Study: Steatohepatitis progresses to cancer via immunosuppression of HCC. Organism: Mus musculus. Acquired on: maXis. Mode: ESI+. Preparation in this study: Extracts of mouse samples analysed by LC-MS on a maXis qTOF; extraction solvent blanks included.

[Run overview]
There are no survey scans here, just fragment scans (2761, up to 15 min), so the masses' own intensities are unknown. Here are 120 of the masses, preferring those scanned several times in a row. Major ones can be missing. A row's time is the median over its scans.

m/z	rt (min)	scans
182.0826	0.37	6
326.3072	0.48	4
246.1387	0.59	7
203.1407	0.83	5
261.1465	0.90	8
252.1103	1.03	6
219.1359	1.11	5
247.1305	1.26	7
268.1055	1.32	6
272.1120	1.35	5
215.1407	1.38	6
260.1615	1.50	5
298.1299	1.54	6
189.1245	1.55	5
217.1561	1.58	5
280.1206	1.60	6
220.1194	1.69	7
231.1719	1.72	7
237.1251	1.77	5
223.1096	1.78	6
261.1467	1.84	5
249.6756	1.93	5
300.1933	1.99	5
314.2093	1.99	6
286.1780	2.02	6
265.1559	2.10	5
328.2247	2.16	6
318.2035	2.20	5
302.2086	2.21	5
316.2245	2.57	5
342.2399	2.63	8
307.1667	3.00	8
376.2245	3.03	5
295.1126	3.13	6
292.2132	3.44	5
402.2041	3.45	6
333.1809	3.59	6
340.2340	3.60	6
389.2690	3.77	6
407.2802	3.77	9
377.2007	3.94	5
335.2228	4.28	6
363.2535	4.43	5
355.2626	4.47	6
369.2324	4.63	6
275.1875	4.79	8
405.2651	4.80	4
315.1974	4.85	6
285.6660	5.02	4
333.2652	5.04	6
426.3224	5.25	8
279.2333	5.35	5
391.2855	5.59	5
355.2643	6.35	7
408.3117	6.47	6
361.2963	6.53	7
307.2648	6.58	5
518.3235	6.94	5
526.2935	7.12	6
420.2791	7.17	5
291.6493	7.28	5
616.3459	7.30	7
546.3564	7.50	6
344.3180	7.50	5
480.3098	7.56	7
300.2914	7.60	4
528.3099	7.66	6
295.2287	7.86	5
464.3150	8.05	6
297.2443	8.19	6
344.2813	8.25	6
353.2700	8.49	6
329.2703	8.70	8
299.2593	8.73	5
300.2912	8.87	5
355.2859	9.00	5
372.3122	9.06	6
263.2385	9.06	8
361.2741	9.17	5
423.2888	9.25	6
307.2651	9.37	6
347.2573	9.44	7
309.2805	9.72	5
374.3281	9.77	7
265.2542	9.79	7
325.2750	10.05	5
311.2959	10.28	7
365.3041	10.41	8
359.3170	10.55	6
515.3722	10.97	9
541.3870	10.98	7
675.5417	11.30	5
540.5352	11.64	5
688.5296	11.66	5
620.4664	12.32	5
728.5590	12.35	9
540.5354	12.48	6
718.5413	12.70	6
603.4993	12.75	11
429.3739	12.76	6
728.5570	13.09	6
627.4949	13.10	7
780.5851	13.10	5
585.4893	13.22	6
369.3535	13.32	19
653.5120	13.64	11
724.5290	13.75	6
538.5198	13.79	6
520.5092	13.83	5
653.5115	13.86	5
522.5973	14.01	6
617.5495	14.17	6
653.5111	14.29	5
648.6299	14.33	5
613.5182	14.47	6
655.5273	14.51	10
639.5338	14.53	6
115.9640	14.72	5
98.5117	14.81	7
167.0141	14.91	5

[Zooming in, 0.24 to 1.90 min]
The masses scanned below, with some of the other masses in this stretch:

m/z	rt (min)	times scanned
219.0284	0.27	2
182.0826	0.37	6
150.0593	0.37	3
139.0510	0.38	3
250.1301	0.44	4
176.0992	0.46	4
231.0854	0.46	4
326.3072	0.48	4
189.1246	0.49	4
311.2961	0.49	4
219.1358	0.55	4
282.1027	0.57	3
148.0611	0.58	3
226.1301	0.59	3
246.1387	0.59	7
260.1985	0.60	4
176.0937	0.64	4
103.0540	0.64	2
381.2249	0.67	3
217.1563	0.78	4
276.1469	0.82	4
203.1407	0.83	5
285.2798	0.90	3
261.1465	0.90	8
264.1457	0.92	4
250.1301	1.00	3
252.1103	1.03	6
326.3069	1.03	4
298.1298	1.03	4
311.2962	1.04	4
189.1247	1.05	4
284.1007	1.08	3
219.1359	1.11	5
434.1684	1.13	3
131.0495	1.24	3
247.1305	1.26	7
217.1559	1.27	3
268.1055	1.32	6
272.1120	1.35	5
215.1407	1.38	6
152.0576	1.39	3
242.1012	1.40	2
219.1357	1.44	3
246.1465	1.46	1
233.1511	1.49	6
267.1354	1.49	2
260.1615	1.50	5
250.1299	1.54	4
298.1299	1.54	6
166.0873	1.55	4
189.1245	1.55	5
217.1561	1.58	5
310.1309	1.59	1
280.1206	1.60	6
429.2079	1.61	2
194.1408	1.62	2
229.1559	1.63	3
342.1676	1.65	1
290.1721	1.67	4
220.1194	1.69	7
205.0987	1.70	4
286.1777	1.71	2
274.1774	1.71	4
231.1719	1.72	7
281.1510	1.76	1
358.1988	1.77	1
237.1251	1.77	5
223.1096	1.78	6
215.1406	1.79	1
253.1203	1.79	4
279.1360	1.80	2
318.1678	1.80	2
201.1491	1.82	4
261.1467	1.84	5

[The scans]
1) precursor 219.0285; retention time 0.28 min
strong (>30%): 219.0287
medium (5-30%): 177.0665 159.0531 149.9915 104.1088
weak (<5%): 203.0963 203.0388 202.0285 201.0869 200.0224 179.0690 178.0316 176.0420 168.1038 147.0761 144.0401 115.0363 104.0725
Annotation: No formula scored well. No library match.

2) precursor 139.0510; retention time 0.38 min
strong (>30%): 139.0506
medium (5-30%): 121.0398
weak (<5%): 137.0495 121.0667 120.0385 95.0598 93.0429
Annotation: Likely formula C6H6N2O2 ([M+H]+, ion C6H7N2O2+). This scan alone may not settle the call. Confidence 0.87.
Peak formulas, by exact mass:
- 95.0598: C5H7N2+
- 121.0398: C6H5N2O+
- 139.0506: C6H7N2O2+ (precursor)
Structure candidates for C6H6N2O2 [M+H]+, most likely first:
- 29% Urocanic acid, O=C(O)C=Cc1cnc[nH]1
- 71% other

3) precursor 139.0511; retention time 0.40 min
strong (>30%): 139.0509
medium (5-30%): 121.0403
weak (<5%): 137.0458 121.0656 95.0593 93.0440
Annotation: [M+H]+ of C6H6N2O2, probably Urocanic acid, O=C(O)C=Cc1cnc[nH]1. Confidence 0.89.
Peak formulas, by exact mass:
- 93.0440: C5H5N2+
- 121.0403: C6H5N2O+
- 139.0509: C6H7N2O2+ (precursor)
Structure candidates for C6H6N2O2 [M+H]+, most likely first:
- 89% Urocanic acid, O=C(O)C=Cc1cnc[nH]1
- 11% other

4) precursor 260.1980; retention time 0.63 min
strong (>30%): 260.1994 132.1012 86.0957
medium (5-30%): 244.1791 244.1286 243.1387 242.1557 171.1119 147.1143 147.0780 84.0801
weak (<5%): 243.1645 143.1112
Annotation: Likely formula C12H25N3O3 ([M+H]+, ion C12H26N3O3+). Confidence 0.93. Likely class: Carboxylic acids and derivatives.
Peak formulas, by exact mass:
- 84.0801: C5H10N+
- 86.0957: C5H12N+
- 132.1012: C6H14NO2+
- 147.0780: C5H11N2O3+
- 147.1143: C6H15N2O2+
- 260.1994: C12H26N3O3+ (precursor)

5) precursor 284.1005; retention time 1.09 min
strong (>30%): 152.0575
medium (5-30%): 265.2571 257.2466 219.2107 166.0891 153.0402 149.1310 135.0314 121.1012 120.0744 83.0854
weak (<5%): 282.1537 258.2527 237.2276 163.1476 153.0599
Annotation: Likely formula C10H13N5O5 ([M+H]+, ion C10H14N5O5+). Confidence 0.90. Likely class: Purine nucleosides.
Peak formulas, by exact mass:
- 83.0854: C6H11+
- 135.0314: C5H3N4O+
- 152.0575: C5H6N5O+
- 153.0402: C5H5N4O2+

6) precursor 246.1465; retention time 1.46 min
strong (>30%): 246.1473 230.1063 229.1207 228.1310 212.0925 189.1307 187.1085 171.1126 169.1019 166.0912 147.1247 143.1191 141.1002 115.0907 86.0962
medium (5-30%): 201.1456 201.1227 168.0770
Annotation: Ion formula C10H20N3O4+; adduct and structure open. This scan alone may not settle the call.

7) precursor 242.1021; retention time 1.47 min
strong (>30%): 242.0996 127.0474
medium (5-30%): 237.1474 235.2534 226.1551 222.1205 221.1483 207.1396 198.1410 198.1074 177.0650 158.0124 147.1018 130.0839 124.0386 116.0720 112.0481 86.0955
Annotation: By mass alone: 116.0720 C5H10NO2+, 86.0955 C5H12N+. No formula scored well. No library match.

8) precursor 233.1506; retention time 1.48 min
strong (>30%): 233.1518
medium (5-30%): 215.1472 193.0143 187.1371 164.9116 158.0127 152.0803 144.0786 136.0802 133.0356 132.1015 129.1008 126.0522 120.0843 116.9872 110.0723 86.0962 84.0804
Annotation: Best ion formula, uncertain: C10H21N2O4+.

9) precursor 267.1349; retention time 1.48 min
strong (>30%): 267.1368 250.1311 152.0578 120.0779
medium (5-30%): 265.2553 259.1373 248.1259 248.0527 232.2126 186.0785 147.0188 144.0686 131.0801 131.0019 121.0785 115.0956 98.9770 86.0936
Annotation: Best ion formula, uncertain: C13H19N2O4+. This scan alone may not settle the call.

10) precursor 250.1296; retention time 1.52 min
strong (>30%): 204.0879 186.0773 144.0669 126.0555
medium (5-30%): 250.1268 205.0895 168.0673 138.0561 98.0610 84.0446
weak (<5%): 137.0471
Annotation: Tentatively CCOC1OC(CO)C(O)C(O)C1NC(C)=O (C10H19NO6, [M+H]+). Confidence 0.61. Likely class: Organooxygen compounds.
Peak formulas, by exact mass:
- 84.0446: C4H6NO+
- 98.0610: C5H8NO+
- 126.0555: C6H8NO2+
- 138.0561: C7H8NO2+
- 144.0669: C6H10NO3+
- 168.0673: C8H10NO3+
- 186.0773: C8H12NO4+
- 204.0879: C8H14NO5+
- 250.1268: C10H20NO6+ (precursor)
Structure candidates for C10H19NO6 [M+H]+, most likely first:
- 61% CCOC1OC(CO)C(O)C(O)C1NC(C)=O
- 39% other

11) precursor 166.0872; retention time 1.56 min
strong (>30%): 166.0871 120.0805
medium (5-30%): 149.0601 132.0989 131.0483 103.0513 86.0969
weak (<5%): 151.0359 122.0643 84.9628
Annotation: [M+H]+ of C9H11NO2, probably Phenylalanine, NC(Cc1ccccc1)C(=O)O. Confidence 0.84. Likely class: Carboxylic acids and derivatives. This scan alone may not settle the call.
Peak formulas, by exact mass:
- 120.0805: C8H10N+ phenylalanine immonium
- 131.0483: C9H7O+
- 149.0601: C9H9O2+
- 166.0871: C9H12NO2+ (precursor)
Structure candidates for C9H11NO2 [M+H]+, most likely first:
- 84% Phenylalanine, NC(Cc1ccccc1)C(=O)O
- 16% other

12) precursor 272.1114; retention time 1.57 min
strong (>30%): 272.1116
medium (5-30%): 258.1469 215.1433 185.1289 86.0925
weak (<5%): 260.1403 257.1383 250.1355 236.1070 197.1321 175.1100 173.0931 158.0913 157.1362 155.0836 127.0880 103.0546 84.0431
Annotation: Ion formula C10H19NNaO6+; adduct and structure open. Another ion of the same compound would help confirm this.

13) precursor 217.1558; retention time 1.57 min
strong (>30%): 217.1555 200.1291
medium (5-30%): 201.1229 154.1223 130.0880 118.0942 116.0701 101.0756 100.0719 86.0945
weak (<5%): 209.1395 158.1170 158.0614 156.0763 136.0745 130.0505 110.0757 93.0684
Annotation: Likely formula C10H20N2O3 ([M+H]+, ion C10H21N2O3+). Confidence 0.84.
Peak formulas, by exact mass:
- 116.0701: C5H10NO2+
- 130.0505: C5H8NO3+
- 154.1223: C9H16NO+
- 158.1170: C8H16NO2+
- 200.1291: C10H18NO3+
- 201.1229: C9H17N2O3+
- 217.1555: C10H21N2O3+ (precursor)

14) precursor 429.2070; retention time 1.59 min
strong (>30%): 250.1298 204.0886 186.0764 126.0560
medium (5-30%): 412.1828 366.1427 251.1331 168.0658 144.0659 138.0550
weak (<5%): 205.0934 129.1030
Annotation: Likely formula C16H29NO11 ([M+NH4]+, ion C16H33N2O11+). Confidence 0.95. Likely class: Organooxygen compounds.
Peak formulas, by exact mass:
- 126.0560: C6H8NO2+
- 129.1030: C6H13N2O+
- 138.0550: C7H8NO2+
- 144.0659: C6H10NO3+
- 168.0658: C8H10NO3+
- 186.0764: C8H12NO4+
- 204.0886: C8H14NO5+
- 250.1298: C10H20NO6+
- 366.1427: C14H24NO10+
- 412.1828: C16H30NO11+
Structure candidates for C16H29NO11 [M+NH4]+, most likely first:
- 19% CCOC1OC(CO)C(O)C(OC2OC(CO)C(O)C(O)C2O)C1NC(C)=O (in silico)
- 81% other

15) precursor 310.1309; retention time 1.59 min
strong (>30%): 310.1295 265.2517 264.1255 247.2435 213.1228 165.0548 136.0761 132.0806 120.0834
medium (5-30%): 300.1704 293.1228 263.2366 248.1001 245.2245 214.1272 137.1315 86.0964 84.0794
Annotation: Best ion formula, uncertain: C15H20NO6+. This scan alone may not settle the call.

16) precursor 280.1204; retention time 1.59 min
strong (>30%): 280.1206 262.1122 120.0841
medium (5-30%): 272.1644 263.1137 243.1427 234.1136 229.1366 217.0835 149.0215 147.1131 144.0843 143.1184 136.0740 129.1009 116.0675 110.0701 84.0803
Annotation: Best ion formula, uncertain: C14H18NO5+. This scan alone may not settle the call.

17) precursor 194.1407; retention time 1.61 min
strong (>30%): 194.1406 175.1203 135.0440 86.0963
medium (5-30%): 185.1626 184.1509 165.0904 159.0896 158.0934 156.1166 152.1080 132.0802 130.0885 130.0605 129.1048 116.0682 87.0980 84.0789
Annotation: By mass alone: 86.0963 C5H12N+. No formula scored well. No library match.

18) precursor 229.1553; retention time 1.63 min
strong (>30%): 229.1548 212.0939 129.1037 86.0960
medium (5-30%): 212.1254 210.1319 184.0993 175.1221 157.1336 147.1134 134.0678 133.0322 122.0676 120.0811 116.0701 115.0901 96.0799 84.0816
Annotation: Likely formula C11H20N2O3 ([M+H]+, ion C11H21N2O3+). Confidence 0.82. Likely class: Carboxylic acids and derivatives.
Peak formulas, by exact mass:
- 84.0816: C5H10N+
- 86.0960: C5H12N+
- 96.0799: C6H10N+
- 116.0701: C5H10NO2+
- 120.0811: C8H10N+
- 129.1037: C6H13N2O+
- 147.1134: C6H15N2O2+
- 157.1336: C8H17N2O+
- 229.1548: C11H21N2O3+ (precursor)

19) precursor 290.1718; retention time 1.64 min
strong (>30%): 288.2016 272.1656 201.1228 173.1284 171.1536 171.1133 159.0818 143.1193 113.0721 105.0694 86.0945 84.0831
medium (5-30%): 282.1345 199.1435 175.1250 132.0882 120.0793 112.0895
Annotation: By mass alone: 143.1193 C7H15N2O+, 113.0721 C5H9N2O+. No formula scored well. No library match.

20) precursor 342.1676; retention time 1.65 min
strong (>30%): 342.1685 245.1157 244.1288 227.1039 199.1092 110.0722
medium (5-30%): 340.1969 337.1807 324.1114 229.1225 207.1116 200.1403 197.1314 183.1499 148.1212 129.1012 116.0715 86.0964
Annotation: Likely formula C15H23N3O6 ([M+H]+, ion C15H24N3O6+). This scan alone may not settle the call. Confidence 0.90.
Peak formulas, by exact mass:
- 86.0964: C5H12N+
- 110.0722: C5H8N3+
- 116.0715: C5H10NO2+
- 183.1499: C10H19N2O+
- 199.1092: C9H15N2O3+
- 200.1403: C9H18N3O2+
- 227.1039: C10H15N2O4+
- 229.1225: C13H15N3O+•
- 244.1288: C10H18N3O4+
- 245.1157: C10H17N2O5+
- 342.1685: C15H24N3O6+ (precursor)
Structure candidates for C15H23N3O6 [M+H]+, most likely first:
- 20% Pro-Glu-Pro, O=C(O)CCC(NC(=O)C1CCCN1)C(=O)N1CCCC1C(=O)O
- 80% other

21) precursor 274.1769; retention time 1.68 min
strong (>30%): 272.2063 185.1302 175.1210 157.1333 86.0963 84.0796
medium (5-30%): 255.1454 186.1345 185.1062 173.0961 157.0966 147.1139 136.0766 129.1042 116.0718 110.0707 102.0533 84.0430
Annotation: Likely formula C12H23N3O4 ([M+H]+, ion C12H24N3O4+). Confidence 0.85.
Peak formulas, by exact mass:
- 86.0963: C5H12N+
- 110.0707: C5H8N3+
- 116.0718: C5H10NO2+
- 136.0766: C8H10NO+
- 147.1139: C6H15N2O2+
- 157.0966: C7H13N2O2+
- 157.1333: C8H17N2O+
- 173.0961: C10H11N3+•
- 185.1302: C9H17N2O2+

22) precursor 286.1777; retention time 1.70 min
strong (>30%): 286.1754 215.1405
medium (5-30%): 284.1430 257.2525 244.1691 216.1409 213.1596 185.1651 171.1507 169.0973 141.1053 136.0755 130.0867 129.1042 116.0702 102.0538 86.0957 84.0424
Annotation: Likely formula C13H23N3O4 ([M+H]+, ion C13H24N3O4+).

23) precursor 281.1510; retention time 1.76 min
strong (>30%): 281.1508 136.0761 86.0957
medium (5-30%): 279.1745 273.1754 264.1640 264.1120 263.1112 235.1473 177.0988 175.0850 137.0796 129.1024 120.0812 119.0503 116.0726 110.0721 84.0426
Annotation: [M+H]+ of C14H20N2O4; probably Tyrosyl-Valine, CC(C)C(NC(=O)C(N)Cc1ccc(O)cc1)C(=O)O or a near isomer. Confidence 0.80. Likely class: Carboxylic acids and derivatives.
Peak formulas, by exact mass:
- 86.0957: C5H12N+
- 119.0503: C8H7O+
- 120.0812: C8H10N+
- 129.1024: C6H13N2O+
- 136.0761: C8H10NO+
- 281.1508: C14H21N2O4+ (precursor)

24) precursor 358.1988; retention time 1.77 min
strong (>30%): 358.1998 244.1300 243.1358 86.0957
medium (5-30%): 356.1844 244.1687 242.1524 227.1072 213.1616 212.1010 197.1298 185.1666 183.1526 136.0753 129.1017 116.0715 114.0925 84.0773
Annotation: Best ion formula, uncertain: C16H28N3O6+. Confidence 0.57.
Peak formulas, by exact mass:
- 86.0957: C5H12N+
- 114.0925: C6H12NO+
- 116.0715: C5H10NO2+
- 129.1017: C6H13N2O+
- 136.0753: C8H10NO+
- 185.1666: C10H21N2O+
- 197.1298: C10H17N2O2+
- 213.1616: C11H21N2O2+
- 227.1072: C15H15O2+
- 243.1358: C11H19N2O4+
- 244.1300: C10H18N3O4+
- 358.1998: C16H28N3O6+ (precursor)

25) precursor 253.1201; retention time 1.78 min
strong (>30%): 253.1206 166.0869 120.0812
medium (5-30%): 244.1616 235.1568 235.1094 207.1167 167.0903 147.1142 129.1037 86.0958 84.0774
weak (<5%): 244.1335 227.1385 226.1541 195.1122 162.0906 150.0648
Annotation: [M+H]+ of C12H16N2O4; probably Ser-phe, NC(CO)C(=O)NC(Cc1ccccc1)C(=O)O or a near isomer. Confidence 0.71. Likely class: Carboxylic acids and derivatives.
Peak formulas, by exact mass:
- 86.0958: C5H12N+
- 120.0812: C8H10N+
- 129.1037: C6H13N2O+
- 162.0906: C10H12NO+
- 166.0869: C9H12NO2+
- 195.1122: C10H15N2O2+
- 235.1094: C12H15N2O3+
- 253.1206: C12H17N2O4+ (precursor)

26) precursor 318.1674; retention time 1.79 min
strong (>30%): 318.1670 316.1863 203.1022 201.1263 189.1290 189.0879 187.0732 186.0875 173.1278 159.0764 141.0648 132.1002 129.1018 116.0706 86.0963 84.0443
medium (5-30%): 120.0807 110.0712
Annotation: Likely formula C13H23N3O6 ([M+H]+, ion C13H24N3O6+). Confidence 0.72.
Peak formulas, by exact mass:
- 84.0443: C4H6NO+
- 86.0963: C5H12N+
- 110.0712: C5H8N3+
- 116.0706: C5H10NO2+
- 120.0807: C8H10N+
- 129.1018: C6H13N2O+
- 159.0764: C6H11N2O3+
- 173.1278: C8H17N2O2+
- 186.0875: C7H12N3O3+
- 187.0732: C7H11N2O4+
- 189.0879: C7H13N2O4+
- 201.1263: C12H15N3+•
- 203.1022: C8H15N2O4+
- 318.1670: C13H24N3O6+ (precursor)
Structure candidates for C13H23N3O6 [M+H]+, most likely first:
- 14% Gly-Glu-Ile, CCC(C)C(NC(=O)C(CCC(=O)O)NC(=O)CN)C(=O)O
- 10% Glu-Gly-Ile, CCC(C)C(NC(=O)CNC(=O)C(N)CCC(=O)O)C(=O)O
- 7% Ala-Asp-Ile, CCC(C)C(NC(=O)C(CC(=O)O)NC(=O)C(C)N)C(=O)O
- 5% Gly-Glu-Leu, CC(C)CC(NC(=O)C(CCC(=O)O)NC(=O)CN)C(=O)O
- 64% other

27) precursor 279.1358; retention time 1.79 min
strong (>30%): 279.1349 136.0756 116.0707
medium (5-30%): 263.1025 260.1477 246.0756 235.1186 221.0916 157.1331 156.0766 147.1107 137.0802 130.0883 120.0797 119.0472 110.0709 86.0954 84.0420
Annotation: Tentatively tyrosyl-proline, NC(Cc1ccc(O)cc1)C(=O)N1CCCC1C(=O)O or a related isomer (C14H18N2O4, [M+H]+). Confidence 0.65. Likely class: Carboxylic acids and derivatives.
Peak formulas, by exact mass:
- 116.0707: C5H10NO2+
- 136.0756: C8H10NO+
- 221.0916: C11H13N2O3+
- 263.1025: C13H15N2O4+
- 279.1349: C14H19N2O4+ (precursor)

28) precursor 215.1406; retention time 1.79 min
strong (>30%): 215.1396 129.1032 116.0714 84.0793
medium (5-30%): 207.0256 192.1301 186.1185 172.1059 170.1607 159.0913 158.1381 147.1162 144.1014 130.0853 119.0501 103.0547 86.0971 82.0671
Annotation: Best ion formula, uncertain: C10H19N2O3+. This scan alone may not settle the call.

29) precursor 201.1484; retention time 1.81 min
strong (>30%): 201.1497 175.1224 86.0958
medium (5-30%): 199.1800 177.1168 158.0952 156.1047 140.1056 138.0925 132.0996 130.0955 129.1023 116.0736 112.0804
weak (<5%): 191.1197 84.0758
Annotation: No formula scored well. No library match.

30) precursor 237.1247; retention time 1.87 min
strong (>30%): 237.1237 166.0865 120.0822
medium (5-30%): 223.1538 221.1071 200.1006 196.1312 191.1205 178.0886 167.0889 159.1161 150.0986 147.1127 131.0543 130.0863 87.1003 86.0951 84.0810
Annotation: Tentatively Ala-phe, CC(N)C(=O)NC(Cc1ccccc1)C(=O)O or a related isomer (C12H16N2O3, [M+H]+). Confidence 0.58. Likely class: Carboxylic acids and derivatives.
Peak formulas, by exact mass:
- 84.0810: C5H10N+
- 120.0822: C8H10N+
- 130.0863: C6H12NO2+
- 166.0865: C9H12NO2+
- 237.1237: C12H17N2O3+ (precursor)
Structure candidates for C12H16N2O3 [M+H]+, most likely first:
- 22% Ala-phe, CC(N)C(=O)NC(Cc1ccccc1)C(=O)O
- 6% beta-Ala-Phe, NCCC(=O)NC(Cc1ccccc1)C(=O)O
- 72% other

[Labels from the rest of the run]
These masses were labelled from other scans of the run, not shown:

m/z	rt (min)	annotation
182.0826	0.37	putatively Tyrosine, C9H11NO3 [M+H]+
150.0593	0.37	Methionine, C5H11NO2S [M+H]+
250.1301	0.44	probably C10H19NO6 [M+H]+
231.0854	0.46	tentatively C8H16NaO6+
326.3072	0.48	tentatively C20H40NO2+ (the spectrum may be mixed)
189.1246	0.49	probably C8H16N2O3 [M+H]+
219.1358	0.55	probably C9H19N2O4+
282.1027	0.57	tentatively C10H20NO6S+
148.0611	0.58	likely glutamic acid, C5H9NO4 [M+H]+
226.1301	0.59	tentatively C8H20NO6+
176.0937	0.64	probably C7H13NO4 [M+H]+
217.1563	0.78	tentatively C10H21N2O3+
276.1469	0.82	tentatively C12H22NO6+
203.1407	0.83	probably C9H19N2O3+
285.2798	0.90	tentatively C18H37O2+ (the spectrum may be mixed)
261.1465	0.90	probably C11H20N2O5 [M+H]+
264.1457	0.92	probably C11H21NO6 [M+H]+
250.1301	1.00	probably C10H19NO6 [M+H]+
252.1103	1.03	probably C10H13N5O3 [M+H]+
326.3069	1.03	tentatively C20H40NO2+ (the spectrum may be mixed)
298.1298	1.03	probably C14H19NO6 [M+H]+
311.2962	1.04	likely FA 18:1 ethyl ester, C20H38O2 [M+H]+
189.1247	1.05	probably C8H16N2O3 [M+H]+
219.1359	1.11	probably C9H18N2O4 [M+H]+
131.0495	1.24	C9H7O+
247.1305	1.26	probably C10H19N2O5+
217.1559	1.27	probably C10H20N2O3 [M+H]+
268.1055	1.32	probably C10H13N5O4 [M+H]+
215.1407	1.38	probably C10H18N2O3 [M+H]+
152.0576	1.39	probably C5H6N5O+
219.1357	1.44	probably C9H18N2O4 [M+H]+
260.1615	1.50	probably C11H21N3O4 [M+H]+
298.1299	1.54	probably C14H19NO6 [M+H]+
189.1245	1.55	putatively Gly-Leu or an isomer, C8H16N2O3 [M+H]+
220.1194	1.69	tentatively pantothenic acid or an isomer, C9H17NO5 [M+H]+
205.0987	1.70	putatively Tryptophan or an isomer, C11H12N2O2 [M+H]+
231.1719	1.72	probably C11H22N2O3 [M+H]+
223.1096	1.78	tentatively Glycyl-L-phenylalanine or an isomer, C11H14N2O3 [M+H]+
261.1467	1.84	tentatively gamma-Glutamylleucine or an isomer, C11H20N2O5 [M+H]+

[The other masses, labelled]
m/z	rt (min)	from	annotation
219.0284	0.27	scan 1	unknown
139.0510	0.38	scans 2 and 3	likely Urocanic acid, C6H6N2O2 [M+H]+
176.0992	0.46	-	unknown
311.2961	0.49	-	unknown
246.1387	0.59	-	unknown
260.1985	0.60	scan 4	probably C12H25N3O3 [M+H]+
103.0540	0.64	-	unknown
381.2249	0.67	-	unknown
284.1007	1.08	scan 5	probably C10H13N5O5 [M+H]+
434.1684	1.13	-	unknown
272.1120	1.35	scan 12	probably C10H19NNaO6+
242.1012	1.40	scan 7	unknown
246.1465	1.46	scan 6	probably C10H20N3O4+
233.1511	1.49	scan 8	tentatively C10H21N2O4+
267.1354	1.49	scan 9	tentatively C13H19N2O4+
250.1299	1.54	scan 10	tentatively CCOC1OC(CO)C(O)C(O)C1NC(C)=O, C10H19NO6 [M+H]+
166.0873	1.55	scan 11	likely Phenylalanine, C9H11NO2 [M+H]+
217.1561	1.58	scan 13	probably C10H20N2O3 [M+H]+
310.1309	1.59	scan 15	tentatively C15H20NO6+
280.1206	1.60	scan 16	tentatively C14H18NO5+
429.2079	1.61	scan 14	probably C16H29NO11 [M+NH4]+
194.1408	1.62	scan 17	unknown
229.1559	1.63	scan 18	probably C11H20N2O3 [M+H]+
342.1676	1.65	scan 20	probably C15H23N3O6 [M+H]+
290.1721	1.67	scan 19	unknown
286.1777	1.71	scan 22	probably C13H23N3O4 [M+H]+
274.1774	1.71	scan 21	probably C12H23N3O4 [M+H]+
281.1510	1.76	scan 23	likely Tyrosyl-Valine or an isomer, C14H20N2O4 [M+H]+
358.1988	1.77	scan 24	tentatively C16H28N3O6+
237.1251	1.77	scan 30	tentatively Ala-phe or an isomer, C12H16N2O3 [M+H]+
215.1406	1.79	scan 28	tentatively C10H19N2O3+
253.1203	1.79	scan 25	likely Ser-phe or an isomer, C12H16N2O4 [M+H]+
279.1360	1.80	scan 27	tentatively tyrosyl-proline or an isomer, C14H18N2O4 [M+H]+
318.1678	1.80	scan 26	probably C13H23N3O6 [M+H]+
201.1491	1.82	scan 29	unknown